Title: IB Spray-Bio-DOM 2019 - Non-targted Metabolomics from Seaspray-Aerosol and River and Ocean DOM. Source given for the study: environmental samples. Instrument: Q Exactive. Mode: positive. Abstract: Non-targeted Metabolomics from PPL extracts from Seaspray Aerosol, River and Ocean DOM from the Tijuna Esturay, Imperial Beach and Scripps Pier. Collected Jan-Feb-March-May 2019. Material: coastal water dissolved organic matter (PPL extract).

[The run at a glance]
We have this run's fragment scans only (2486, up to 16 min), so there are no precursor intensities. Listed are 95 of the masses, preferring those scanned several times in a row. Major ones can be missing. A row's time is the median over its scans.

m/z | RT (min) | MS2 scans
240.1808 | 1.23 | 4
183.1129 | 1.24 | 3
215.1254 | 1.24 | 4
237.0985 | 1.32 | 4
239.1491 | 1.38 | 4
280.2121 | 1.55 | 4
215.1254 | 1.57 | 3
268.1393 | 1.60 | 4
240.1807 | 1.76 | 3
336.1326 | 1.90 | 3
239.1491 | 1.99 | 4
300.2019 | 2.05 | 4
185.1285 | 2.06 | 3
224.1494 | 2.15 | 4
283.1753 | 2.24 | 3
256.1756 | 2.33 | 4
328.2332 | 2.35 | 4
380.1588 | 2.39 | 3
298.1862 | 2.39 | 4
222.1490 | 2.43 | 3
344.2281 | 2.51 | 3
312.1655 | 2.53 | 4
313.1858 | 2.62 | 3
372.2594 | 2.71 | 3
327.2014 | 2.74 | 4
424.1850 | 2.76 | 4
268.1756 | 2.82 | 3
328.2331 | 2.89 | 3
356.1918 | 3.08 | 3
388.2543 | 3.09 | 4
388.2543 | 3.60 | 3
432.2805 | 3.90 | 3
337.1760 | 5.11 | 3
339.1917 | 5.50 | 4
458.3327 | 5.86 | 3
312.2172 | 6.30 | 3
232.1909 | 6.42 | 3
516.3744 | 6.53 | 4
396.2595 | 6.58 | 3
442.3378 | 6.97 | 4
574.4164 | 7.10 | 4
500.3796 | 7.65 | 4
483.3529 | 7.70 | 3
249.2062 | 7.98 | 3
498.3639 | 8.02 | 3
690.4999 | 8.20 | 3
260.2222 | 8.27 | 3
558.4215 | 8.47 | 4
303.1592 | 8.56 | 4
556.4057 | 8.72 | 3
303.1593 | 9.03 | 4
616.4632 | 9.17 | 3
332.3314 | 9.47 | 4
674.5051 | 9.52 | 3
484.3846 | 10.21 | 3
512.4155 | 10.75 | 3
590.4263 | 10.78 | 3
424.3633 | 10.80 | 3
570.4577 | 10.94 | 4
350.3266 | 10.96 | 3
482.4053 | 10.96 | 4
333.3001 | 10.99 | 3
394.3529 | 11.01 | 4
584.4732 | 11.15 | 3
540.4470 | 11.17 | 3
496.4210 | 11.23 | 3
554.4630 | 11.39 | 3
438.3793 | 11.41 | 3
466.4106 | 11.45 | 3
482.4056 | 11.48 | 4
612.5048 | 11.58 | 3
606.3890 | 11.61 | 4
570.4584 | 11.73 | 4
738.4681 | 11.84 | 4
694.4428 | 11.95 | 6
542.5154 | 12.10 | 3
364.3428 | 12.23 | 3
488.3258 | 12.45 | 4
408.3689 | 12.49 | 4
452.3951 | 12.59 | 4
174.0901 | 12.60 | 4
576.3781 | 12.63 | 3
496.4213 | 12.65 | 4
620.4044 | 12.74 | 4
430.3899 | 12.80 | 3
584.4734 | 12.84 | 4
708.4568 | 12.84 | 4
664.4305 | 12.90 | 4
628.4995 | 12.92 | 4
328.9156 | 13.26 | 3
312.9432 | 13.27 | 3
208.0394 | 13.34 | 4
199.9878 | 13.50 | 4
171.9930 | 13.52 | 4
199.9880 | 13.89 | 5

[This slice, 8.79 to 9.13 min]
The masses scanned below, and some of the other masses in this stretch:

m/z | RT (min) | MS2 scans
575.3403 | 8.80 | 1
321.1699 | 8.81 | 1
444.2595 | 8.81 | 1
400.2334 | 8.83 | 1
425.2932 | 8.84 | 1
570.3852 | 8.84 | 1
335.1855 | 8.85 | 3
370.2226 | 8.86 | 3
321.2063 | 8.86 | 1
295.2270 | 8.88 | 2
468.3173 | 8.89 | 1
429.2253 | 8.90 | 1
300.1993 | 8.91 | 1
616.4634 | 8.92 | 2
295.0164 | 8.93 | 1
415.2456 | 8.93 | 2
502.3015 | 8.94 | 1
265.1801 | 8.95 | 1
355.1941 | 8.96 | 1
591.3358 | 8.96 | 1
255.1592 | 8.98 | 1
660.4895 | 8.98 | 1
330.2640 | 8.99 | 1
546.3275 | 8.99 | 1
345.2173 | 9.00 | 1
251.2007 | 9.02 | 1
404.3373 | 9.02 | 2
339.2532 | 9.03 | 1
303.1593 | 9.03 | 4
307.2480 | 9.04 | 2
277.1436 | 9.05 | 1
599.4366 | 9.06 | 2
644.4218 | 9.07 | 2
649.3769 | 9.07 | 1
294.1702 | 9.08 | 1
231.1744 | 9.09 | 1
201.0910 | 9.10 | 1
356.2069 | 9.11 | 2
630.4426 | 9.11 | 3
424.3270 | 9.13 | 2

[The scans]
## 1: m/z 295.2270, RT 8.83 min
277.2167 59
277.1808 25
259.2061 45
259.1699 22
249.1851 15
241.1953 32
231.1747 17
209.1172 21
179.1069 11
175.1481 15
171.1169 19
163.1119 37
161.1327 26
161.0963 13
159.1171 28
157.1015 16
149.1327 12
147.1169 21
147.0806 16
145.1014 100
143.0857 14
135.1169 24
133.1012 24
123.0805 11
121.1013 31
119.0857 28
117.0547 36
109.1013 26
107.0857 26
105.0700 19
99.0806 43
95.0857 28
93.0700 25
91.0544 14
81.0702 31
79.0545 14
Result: Ion formula C18H31O3+; adduct and structure open.
Peaks: 79.0545: C6H7+; 81.0702: C6H9+; 91.0544: C7H7+; 93.0700: C7H9+; 95.0857: C7H11+; 99.0806: C6H11O+; 105.0700: C8H9+; 107.0857: C8H11+; 109.1013: C8H13+; 117.0547: C5H9O3+; 119.0857: C9H11+; 121.1013: C9H13+; 123.0805: C8H11O+; 135.1169: C10H15+; 143.0857: C11H11+; 145.1014: C11H13+; 147.0806: C10H11O+; 147.1169: C11H15+; 149.1327: C11H17+; 157.1015: C12H13+; 159.1171: C12H15+; 161.0963: C11H13O+; 161.1327: C12H17+; 163.1119: C11H15O+; 175.1481: C13H19+; 179.1069: C11H15O2+; 209.1172: C12H17O3+ (loss of C6H14); 231.1747: C16H23O+; 241.1953: C18H25+ (loss of 3 H2O); 249.1851: C16H25O2+ (loss of C2H6O); 259.2061: C18H27O+ (loss of 2 H2O); 277.2167: C18H29O2+ (loss of H2O)

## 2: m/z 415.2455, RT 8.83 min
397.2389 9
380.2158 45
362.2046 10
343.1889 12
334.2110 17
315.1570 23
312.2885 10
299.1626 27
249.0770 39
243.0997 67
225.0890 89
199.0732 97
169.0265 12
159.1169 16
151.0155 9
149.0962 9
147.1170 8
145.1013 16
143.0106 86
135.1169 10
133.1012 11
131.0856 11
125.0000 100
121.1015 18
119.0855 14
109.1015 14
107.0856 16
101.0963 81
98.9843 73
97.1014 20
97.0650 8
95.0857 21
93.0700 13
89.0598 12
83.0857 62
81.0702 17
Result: Likely bis(2-butoxyethyl) 2-(3-hydroxybutoxy)ethyl phosphate, CCCCOCCOP(=O)(OCCOCCCC)OCCOCCC(C)O or a close isomer (C18H39O8P, [M+H]+).
Peaks: 81.0702: C6H9+; 83.0857: C6H11+; 89.0598: C4H9O2+; 93.0700: C7H9+; 95.0857: C7H11+; 97.0650: C6H9O+; 97.1014: C7H13+; 98.9843: H4O4P+; 101.0963: C6H13O+; 107.0856: C8H11+; 109.1015: C8H13+; 119.0855: C9H11+; 121.1015: C9H13+; 125.0000: C2H6O4P+; 131.0856: C10H11+; 135.1169: C10H15+; 143.0106: C2H8O5P+; 145.1013: C11H13+; 147.1170: C11H15+; 149.0962: C10H13O+; 151.0155: C4H8O4P+; 159.1169: C12H15+; 169.0265: C4H10O5P+; 199.0732: C6H16O5P+; 225.0890: C8H18O5P+; 243.0997: C8H20O6P+; 299.1626: C12H28O6P+; 315.1570: C12H28O7P+; 343.1889: C14H32O7P+ (loss of C4H8O)

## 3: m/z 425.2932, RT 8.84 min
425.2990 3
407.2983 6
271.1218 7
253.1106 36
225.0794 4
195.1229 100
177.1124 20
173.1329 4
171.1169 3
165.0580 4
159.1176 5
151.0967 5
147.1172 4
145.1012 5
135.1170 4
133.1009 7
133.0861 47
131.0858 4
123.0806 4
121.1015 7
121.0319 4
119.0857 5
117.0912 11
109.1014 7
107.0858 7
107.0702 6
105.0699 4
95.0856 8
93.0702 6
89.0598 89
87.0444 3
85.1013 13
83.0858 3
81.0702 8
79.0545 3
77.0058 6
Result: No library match. Tentative formulas, best first: C21H45O6S+, score 0.33. Fragments with one fitting formula: 151.0967 C6H15O4+, 145.1012 C11H13+, 121.1015 C9H13+, 119.0857 C9H11+, 117.0912 C6H13O2+, 109.1014 C8H13+, 107.0858 C8H11+, 107.0702 C4H11O3+, 95.0856 C7H11+, 93.0702 C7H9+, 89.0598 C4H9O2+, 85.1013 C6H13+, 81.0702 C6H9+. Commonly read as 89.0598 (polyethylene glycol unit), though other structures fit.

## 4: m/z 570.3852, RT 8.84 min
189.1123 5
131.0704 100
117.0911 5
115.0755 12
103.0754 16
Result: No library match. Tentative formulas, best first: C27H56NO11+, score 0.80. Top candidate: [M+NH4]+ of C27H52O11. Assuming C27H56NO11+: fragment formulas: 189.1123 C9H17O4+, 131.0704 C6H11O3+, 117.0911 C6H13O2+, 115.0755 C6H11O2+, 103.0754 C5H11O2+.

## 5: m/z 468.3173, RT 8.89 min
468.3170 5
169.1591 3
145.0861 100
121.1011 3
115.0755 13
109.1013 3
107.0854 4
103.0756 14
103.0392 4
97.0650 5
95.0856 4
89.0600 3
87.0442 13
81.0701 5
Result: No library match. Tentative formulas, best first: C22H46NO9+, score 0.77. Top candidate: [M+NH4]+ of C22H42O9. Assuming C22H46NO9+: fragment formulas: 145.0861 C7H13O3+, 115.0755 C6H11O2+, 103.0756 C5H11O2+, 103.0392 C4H7O3+, 97.0650 C6H9O+, 95.0856 C7H11+, 87.0442 C4H7O2+, 81.0701 C6H9+.

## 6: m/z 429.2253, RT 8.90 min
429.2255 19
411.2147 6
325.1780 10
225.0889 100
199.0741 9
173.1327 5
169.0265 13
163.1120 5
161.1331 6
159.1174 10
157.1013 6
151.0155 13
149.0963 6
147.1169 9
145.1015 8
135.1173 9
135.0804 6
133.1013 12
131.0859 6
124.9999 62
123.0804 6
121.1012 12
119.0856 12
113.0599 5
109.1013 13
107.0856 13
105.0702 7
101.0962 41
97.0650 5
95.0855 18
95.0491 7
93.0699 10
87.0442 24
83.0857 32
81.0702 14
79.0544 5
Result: [M+H]+ of C18H37O9P; a weak lead is 4-[2-[bis(2-butoxyethoxy)phosphoryloxy]ethoxy]butanoic acid, CCCCOCCOP(=O)(OCCOCCCC)OCCOCCCC(=O)O or something close to it.
Peaks: 79.0544: C6H7+; 81.0702: C6H9+; 83.0857: C6H11+; 87.0442: C4H7O2+; 93.0699: C7H9+; 95.0491: C6H7O+; 95.0855: C7H11+; 97.0650: C6H9O+; 101.0962: C6H13O+; 105.0702: C8H9+; 107.0856: C8H11+; 109.1013: C8H13+; 113.0599: C6H9O2+; 119.0856: C9H11+; 121.1012: C9H13+; 123.0804: C8H11O+; 124.9999: C2H6O4P+; 131.0859: C10H11+; 135.0804: C9H11O+; 135.1173: C10H15+; 145.1015: C11H13+; 147.1169: C11H15+; 149.0963: C10H13O+; 151.0155: C4H8O4P+; 157.1013: C12H13+; 159.1174: C12H15+; 161.1331: C12H17+; 163.1120: C11H15O+; 169.0265: C4H10O5P+; 173.1327: C13H17+; 199.0741: C6H16O5P+; 225.0889: C8H18O5P+; 325.1780: C14H30O6P+; 411.2147: C18H36O8P+ (loss of H2O); 429.2255: C18H38O9P+ (precursor)
Ranked candidates for C18H37O9P [M+H]+: 4-[2-[bis(2-butoxyethoxy)phosphoryloxy]ethoxy]butanoic acid, CCCCOCCOP(=O)(OCCOCCCC)OCCOCCCC(=O)O (0.32); other (0.68)

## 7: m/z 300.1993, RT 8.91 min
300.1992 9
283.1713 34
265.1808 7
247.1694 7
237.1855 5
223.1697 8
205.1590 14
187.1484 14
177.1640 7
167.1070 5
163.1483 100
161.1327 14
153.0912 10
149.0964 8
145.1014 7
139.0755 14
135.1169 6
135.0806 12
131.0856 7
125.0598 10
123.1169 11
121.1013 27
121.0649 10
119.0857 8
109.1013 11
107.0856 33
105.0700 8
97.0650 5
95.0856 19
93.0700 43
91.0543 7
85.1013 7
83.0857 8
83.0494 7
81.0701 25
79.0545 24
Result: Ion formula C16H30NO2S+; adduct and structure open.
Peaks: 79.0545: C6H7+; 81.0701: C6H9+; 83.0494: C5H7O+; 83.0857: C6H11+; 85.1013: C6H13+; 91.0543: C7H7+; 93.0700: C7H9+; 95.0856: C7H11+; 97.0650: C6H9O+; 105.0700: C8H9+; 107.0856: C8H11+; 109.1013: C8H13+; 119.0857: C9H11+; 121.0649: C8H9O+; 121.1013: C9H13+; 123.1169: C9H15+; 125.0598: C7H9O2+; 131.0856: C10H11+; 135.0806: C9H11O+; 135.1169: C10H15+; 139.0755: C8H11O2+; 145.1014: C11H13+; 149.0964: C10H13O+; 153.0912: C9H13O2+; 161.1327: C12H17+; 163.1483: C12H19+; 167.1070: C10H15O2+; 177.1640: C13H21+; 187.1484: C14H19+; 205.1590: C14H21O+; 223.1697: C14H23O2+ (loss of C2H7NS); 237.1855: C15H25O2+ (loss of CH5NS); 300.1992: C16H30NO2S+ (precursor)

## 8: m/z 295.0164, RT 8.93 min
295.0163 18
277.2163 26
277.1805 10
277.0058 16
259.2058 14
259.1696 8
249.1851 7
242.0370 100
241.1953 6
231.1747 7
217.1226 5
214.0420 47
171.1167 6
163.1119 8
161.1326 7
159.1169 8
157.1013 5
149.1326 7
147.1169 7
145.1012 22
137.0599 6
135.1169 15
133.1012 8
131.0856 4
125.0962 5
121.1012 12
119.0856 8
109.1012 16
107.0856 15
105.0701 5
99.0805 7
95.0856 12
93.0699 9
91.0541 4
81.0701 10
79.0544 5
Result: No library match. Tentative formulas, best first: C10H14Cl2N2O2P+, score 0.15. Losses from the precursor: H2O to 277.0058. Fragments with one fitting formula: 93.0699 C7H9+, 81.0701 C6H9+.

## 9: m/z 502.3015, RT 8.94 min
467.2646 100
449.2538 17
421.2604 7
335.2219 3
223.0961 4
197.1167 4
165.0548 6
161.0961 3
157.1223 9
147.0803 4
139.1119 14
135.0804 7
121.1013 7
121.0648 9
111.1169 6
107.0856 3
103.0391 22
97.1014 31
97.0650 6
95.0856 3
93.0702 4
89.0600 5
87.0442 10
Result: C25H44NO9+; most likely C25H40O9 as [M+NH4]+. No structure assigned.
Peaks: 87.0442: C4H7O2+; 89.0600: C4H9O2+; 93.0702: C7H9+; 97.0650: C6H9O+; 97.1014: C7H13+; 103.0391: C4H7O3+; 111.1169: C8H15+; 121.0648: C8H9O+; 121.1013: C9H13+; 135.0804: C9H11O+; 139.1119: C9H15O+; 157.1223: C9H17O2+; 165.0548: C9H9O3+; 223.0961: C12H15O4+; 449.2538: C25H37O7+ (loss of 2 H2O + NH3); 467.2646: C25H39O8+ (loss of H2O + NH3)

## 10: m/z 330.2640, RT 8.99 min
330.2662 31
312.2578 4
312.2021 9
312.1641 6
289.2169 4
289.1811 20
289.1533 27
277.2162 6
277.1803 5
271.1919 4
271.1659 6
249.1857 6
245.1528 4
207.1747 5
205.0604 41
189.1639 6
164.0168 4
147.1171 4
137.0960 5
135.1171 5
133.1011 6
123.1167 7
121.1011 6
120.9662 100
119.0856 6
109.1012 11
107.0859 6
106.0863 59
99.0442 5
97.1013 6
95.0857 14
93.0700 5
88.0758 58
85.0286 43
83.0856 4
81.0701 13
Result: Ion formula C18H36NO4+; adduct and structure open.
Peaks: 81.0701: C6H9+; 83.0856: C6H11+; 85.0286: C4H5O2+; 88.0758: C4H10NO+; 93.0700: C7H9+; 95.0857: C7H11+; 97.1013: C7H13+; 99.0442: C5H7O2+; 106.0863: C4H12NO2+; 107.0859: C8H11+; 109.1012: C8H13+; 119.0856: C9H11+; 121.1011: C9H13+; 123.1167: C9H15+; 135.1171: C10H15+; 137.0960: C9H13O+; 147.1171: C11H15+; 249.1857: C16H25O2+; 277.2162: C18H29O2+ (loss of 2 H2O + NH3); 330.2662: C18H36NO4+ (precursor)

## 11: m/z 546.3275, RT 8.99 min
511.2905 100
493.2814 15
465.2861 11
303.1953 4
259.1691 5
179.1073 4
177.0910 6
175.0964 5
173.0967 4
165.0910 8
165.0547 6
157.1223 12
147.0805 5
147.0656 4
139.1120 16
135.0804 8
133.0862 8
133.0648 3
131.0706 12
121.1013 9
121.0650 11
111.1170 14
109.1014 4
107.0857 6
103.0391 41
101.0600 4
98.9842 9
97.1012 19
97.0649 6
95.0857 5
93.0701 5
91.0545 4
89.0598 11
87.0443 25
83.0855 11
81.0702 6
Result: C27H48NO10+; most likely C27H44O10 as [M+NH4]+. No structure assigned.
Peaks: 81.0702: C6H9+; 83.0855: C6H11+; 87.0443: C4H7O2+; 89.0598: C4H9O2+; 93.0701: C7H9+; 95.0857: C7H11+; 97.0649: C6H9O+; 97.1012: C7H13+; 101.0600: C5H9O2+; 103.0391: C4H7O3+; 107.0857: C8H11+; 109.1014: C8H13+; 111.1170: C8H15+; 121.0650: C8H9O+; 121.1013: C9H13+; 131.0706: C6H11O3+; 135.0804: C9H11O+; 139.1120: C9H15O+; 147.0805: C10H11O+; 157.1223: C9H17O2+; 165.0547: C9H9O3+; 165.0910: C10H13O2+; 175.0964: C8H15O4+; 177.0910: C11H13O2+; 179.1073: C11H15O2+; 259.1691: C17H23O2+; 465.2861: C26H41O7+; 493.2814: C27H41O8+ (loss of 2 H2O + NH3); 511.2905: C27H43O9+ (loss of H2O + NH3)

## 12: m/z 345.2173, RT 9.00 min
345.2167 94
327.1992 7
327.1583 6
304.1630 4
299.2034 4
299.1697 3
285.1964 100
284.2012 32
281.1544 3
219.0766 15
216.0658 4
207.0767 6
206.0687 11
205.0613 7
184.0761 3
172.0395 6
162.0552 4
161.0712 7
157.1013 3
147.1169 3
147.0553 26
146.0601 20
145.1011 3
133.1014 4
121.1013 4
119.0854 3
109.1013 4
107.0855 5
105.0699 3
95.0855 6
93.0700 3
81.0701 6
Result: C20H29N2O3+; most likely C20H28N2O3 as [M+H]+. No structure assigned.
Peaks: 81.0701: C6H9+; 95.0855: C7H11+; 107.0855: C8H11+; 109.1013: C8H13+; 121.1013: C9H13+; 146.0601: C9H8NO+; 147.0553: C8H7N2O+; 161.0712: C9H9N2O+; 162.0552: C9H8NO2+; 172.0395: C10H6NO2+; 205.0613: C10H9N2O3+; 206.0687: C10H10N2O3+•; 207.0767: C10H11N2O3+; 216.0658: C12H10NO3+; 219.0766: C11H11N2O3+; 284.2012: C19H26NO+ (loss of CH3NO2); 285.1964: C18H25N2O+ (loss of C2H4O2); 345.2167: C20H29N2O3+ (precursor)

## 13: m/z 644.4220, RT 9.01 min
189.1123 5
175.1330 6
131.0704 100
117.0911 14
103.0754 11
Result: C30H62NO13+; most likely C30H58O13 as [M+NH4]+. No structure assigned.
Peaks: 103.0754: C5H11O2+; 117.0911: C6H13O2+; 131.0704: C6H11O3+; 175.1330: C9H19O3+; 189.1123: C9H17O4+

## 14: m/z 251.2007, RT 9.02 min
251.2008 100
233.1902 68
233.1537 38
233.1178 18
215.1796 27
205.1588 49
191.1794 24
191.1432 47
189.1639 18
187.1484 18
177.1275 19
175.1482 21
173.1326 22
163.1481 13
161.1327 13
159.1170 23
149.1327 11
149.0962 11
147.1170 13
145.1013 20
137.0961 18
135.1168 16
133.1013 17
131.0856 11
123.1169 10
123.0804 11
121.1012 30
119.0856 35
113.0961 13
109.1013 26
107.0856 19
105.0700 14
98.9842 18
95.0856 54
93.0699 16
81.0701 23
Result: C16H27O2+; most likely C16H26O2 as [M+H]+. No structure assigned.
Peaks: 81.0701: C6H9+; 93.0699: C7H9+; 95.0856: C7H11+; 105.0700: C8H9+; 107.0856: C8H11+; 109.1013: C8H13+; 113.0961: C7H13O+; 119.0856: C9H11+; 121.1012: C9H13+; 123.0804: C8H11O+; 123.1169: C9H15+; 131.0856: C10H11+; 135.1168: C10H15+; 137.0961: C9H13O+; 147.1170: C11H15+; 149.0962: C10H13O+; 149.1327: C11H17+; 161.1327: C12H17+ (loss of C4H10O2); 163.1481: C12H19+ (loss of C4H8O2); 173.1326: C13H17+; 175.1482: C13H19+ (loss of C3H8O2); 177.1275: C12H17O+ (loss of C4H10O); 187.1484: C14H19+; 189.1639: C14H21+ (loss of C2H6O2); 191.1432: C13H19O+ (loss of C3H8O); 191.1794: C14H23+ (loss of C2H4O2); 205.1588: C14H21O+ (loss of C2H6O); 215.1796: C16H23+ (loss of 2 H2O); 233.1902: C16H25O+ (loss of H2O); 251.2008: C16H27O2+ (precursor)

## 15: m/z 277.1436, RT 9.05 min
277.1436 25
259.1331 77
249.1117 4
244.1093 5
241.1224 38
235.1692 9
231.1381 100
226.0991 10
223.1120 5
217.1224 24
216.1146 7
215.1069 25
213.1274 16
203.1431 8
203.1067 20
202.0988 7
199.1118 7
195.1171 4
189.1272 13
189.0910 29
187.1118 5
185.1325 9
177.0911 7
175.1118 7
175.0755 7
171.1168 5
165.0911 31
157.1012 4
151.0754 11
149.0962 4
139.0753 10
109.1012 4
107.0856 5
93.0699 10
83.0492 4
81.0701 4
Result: Ion formula C16H21O4+; adduct and structure open.
Peaks: 93.0699: C7H9+; 107.0856: C8H11+; 109.1012: C8H13+; 139.0753: C8H11O2+; 149.0962: C10H13O+; 151.0754: C9H11O2+; 157.1012: C12H13+; 165.0911: C10H13O2+; 171.1168: C13H15+; 175.0755: C11H11O2+; 175.1118: C12H15O+; 177.0911: C11H13O2+; 185.1325: C14H17+ (loss of C2H4O4); 187.1118: C13H15O+ (loss of C3H6O3); 189.0910: C12H13O2+ (loss of C4H8O2); 189.1272: C13H17O+ (loss of C3H4O3); 195.1171: C15H15+; 199.1118: C14H15O+ (loss of C2H6O3); 203.1067: C13H15O2+ (loss of C3H6O2); 203.1431: C14H19O+ (loss of C2H2O3); 213.1274: C15H17O+ (loss of CH2O2 + H2O); 215.1069: C14H15O2+ (loss of C2H6O2); 217.1224: C14H17O2+ (loss of C2H4O2); 223.1120: C16H15O+ (loss of 3 H2O); 226.0991: C15H14O2+•; 231.1381: C15H19O2+ (loss of CH2O2); 241.1224: C16H17O2+ (loss of 2 H2O); 259.1331: C16H19O3+ (loss of H2O); 277.1436: C16H21O4+ (precursor)

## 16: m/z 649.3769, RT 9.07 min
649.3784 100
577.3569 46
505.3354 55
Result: Appears at about the same time as scan 13, and together they fit one molecule, C30H58O13, as [M+NH4]+ there and [M+Na]+ here. That would make the ion C30H58NaO13+.
Peaks: 505.3354: C24H50NaO9+; 577.3569: C27H54NaO11+ (loss of C3H4O2); 649.3784: C30H58NaO13+ (precursor)

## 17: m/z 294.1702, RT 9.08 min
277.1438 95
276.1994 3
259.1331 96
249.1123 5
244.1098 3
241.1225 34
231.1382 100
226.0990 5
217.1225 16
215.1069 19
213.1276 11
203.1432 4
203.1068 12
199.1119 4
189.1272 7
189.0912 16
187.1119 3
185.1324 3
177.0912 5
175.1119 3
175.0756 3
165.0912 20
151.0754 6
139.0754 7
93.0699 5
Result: C16H24NO4+; most likely C16H20O4 as [M+NH4]+. No structure assigned.
Peaks: 93.0699: C7H9+; 139.0754: C8H11O2+; 151.0754: C9H11O2+; 165.0912: C10H13O2+; 177.0912: C11H13O2+; 189.0912: C12H13O2+; 189.1272: C13H17O+; 199.1119: C14H15O+; 203.1068: C13H15O2+ (loss of C3H9NO2); 213.1276: C15H17O+; 215.1069: C14H15O2+; 217.1225: C14H17O2+ (loss of C2H7NO2); 231.1382: C15H19O2+ (loss of CH5NO2); 241.1225: C16H17O2+ (loss of 2 H2O + NH3); 249.1123: C14H17O4+ (loss of C2H7N); 259.1331: C16H19O3+ (loss of H2O + NH3); 277.1438: C16H21O4+ (loss of NH3)
Ranked candidates for C16H20O4 [M+NH4]+: CC1=C(C)C(=O)C(CCC2(C)CCC(=O)O2)=C(C)C1=O (0.24); CC(=CCC1=C(C)C(=O)C(C)=C(C)C1=O)CCC(=O)O (0.16); other (0.60)

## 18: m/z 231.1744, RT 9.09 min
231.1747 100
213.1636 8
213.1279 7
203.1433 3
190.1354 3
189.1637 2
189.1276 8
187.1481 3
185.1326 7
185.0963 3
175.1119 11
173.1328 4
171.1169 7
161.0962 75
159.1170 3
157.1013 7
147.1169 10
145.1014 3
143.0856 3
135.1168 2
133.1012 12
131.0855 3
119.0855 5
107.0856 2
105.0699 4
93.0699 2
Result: Ion formula C16H23O+; adduct and structure open.
Peaks: 105.0699: C8H9+; 119.0855: C9H11+; 145.1014: C11H13+ (loss of C5H10O); 147.1169: C11H15+ (loss of C5H8O); 157.1013: C12H13+ (loss of C4H10O); 161.0962: C11H13O+ (loss of C5H10); 171.1169: C13H15+ (loss of C3H8O); 173.1328: C13H17+ (loss of C3H6O); 175.1119: C12H15O+ (loss of C4H8); 185.1326: C14H17+ (loss of C2H6O); 189.1276: C13H17O+ (loss of C3H6); 203.1433: C14H19O+ (loss of C2H4); 213.1636: C16H21+ (loss of H2O); 231.1747: C16H23O+ (precursor)

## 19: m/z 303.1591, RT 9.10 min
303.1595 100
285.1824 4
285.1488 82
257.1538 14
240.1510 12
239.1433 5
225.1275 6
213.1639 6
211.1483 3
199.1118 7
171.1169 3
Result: Ion formula C18H23O4+; adduct and structure open.
Peaks: 199.1118: C14H15O+; 213.1639: C16H21+ (loss of C2H2O4); 225.1275: C16H17O+ (loss of C2H6O3); 239.1433: C17H19O+ (loss of CH2O2 + H2O); 240.1510: C17H20O+•; 257.1538: C17H21O2+ (loss of CH2O2); 285.1488: C18H21O3+ (loss of H2O); 303.1595: C18H23O4+ (precursor)

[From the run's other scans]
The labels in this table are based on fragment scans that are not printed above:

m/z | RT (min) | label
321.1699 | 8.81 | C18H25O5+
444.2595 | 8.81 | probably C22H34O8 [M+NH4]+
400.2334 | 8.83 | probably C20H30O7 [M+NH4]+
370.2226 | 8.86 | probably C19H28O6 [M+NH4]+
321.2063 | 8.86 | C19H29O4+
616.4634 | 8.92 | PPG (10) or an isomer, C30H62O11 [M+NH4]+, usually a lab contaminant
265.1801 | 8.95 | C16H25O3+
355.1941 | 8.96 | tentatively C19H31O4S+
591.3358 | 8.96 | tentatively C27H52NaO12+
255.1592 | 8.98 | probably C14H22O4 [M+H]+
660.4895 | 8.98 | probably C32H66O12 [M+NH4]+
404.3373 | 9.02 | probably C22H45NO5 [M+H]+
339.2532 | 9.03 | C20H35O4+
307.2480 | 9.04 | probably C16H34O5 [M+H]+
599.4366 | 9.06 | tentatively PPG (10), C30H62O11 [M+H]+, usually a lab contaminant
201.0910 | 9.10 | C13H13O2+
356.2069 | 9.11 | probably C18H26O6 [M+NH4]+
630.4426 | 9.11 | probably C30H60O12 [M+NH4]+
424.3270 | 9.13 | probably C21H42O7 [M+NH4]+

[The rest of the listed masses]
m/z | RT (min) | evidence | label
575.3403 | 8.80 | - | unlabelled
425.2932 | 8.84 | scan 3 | unlabelled
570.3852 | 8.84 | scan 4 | unlabelled
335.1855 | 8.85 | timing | probably [M+H-H2O]+ of the molecule that gives 370.2226 (C19H28O6)
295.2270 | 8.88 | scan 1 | C18H31O3+
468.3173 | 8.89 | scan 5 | unlabelled
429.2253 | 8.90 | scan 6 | tentatively 4-[2-[bis(2-butoxyethoxy)phosphoryloxy]ethoxy]butanoic acid or an isomer, C18H37O9P [M+H]+, usually a lab contaminant
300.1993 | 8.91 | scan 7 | C16H30NO2S+
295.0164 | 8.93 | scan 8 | unlabelled
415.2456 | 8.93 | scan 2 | likely bis(2-butoxyethyl) 2-(3-hydroxybutoxy)ethyl phosphate or an isomer, C18H39O8P [M+H]+, usually a lab contaminant
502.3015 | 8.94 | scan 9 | probably C25H40O9 [M+NH4]+
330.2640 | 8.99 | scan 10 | C18H36NO4+
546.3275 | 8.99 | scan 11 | probably C27H44O10 [M+NH4]+
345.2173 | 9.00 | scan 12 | probably C20H28N2O3 [M+H]+
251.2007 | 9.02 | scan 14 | probably C16H26O2 [M+H]+
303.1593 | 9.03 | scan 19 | C18H23O4+
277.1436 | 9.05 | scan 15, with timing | probably [M+H]+ of the molecule that gives 294.1702 (C16H20O4)
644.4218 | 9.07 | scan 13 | probably C30H58O13 [M+NH4]+
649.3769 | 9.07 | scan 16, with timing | probably [M+Na]+ of the molecule that gives 644.4218 (C30H58O13)
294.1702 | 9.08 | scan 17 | probably C16H20O4 [M+NH4]+
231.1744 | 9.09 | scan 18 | C16H23O+

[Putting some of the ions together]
- At 8.86 min, 2 masses probably come from one molecule, C19H28O6: 370.2226 [M+NH4]+ and 335.1855 [M+H-H2O]+.
- At 9.07 min, 2 masses probably come from one molecule, C30H58O13: 644.4218 [M+NH4]+ and 649.3769 [M+Na]+.
- At 9.08 min, 2 masses probably come from one molecule, C16H20O4: 294.1702 [M+NH4]+ and 277.1436 [M+H]+.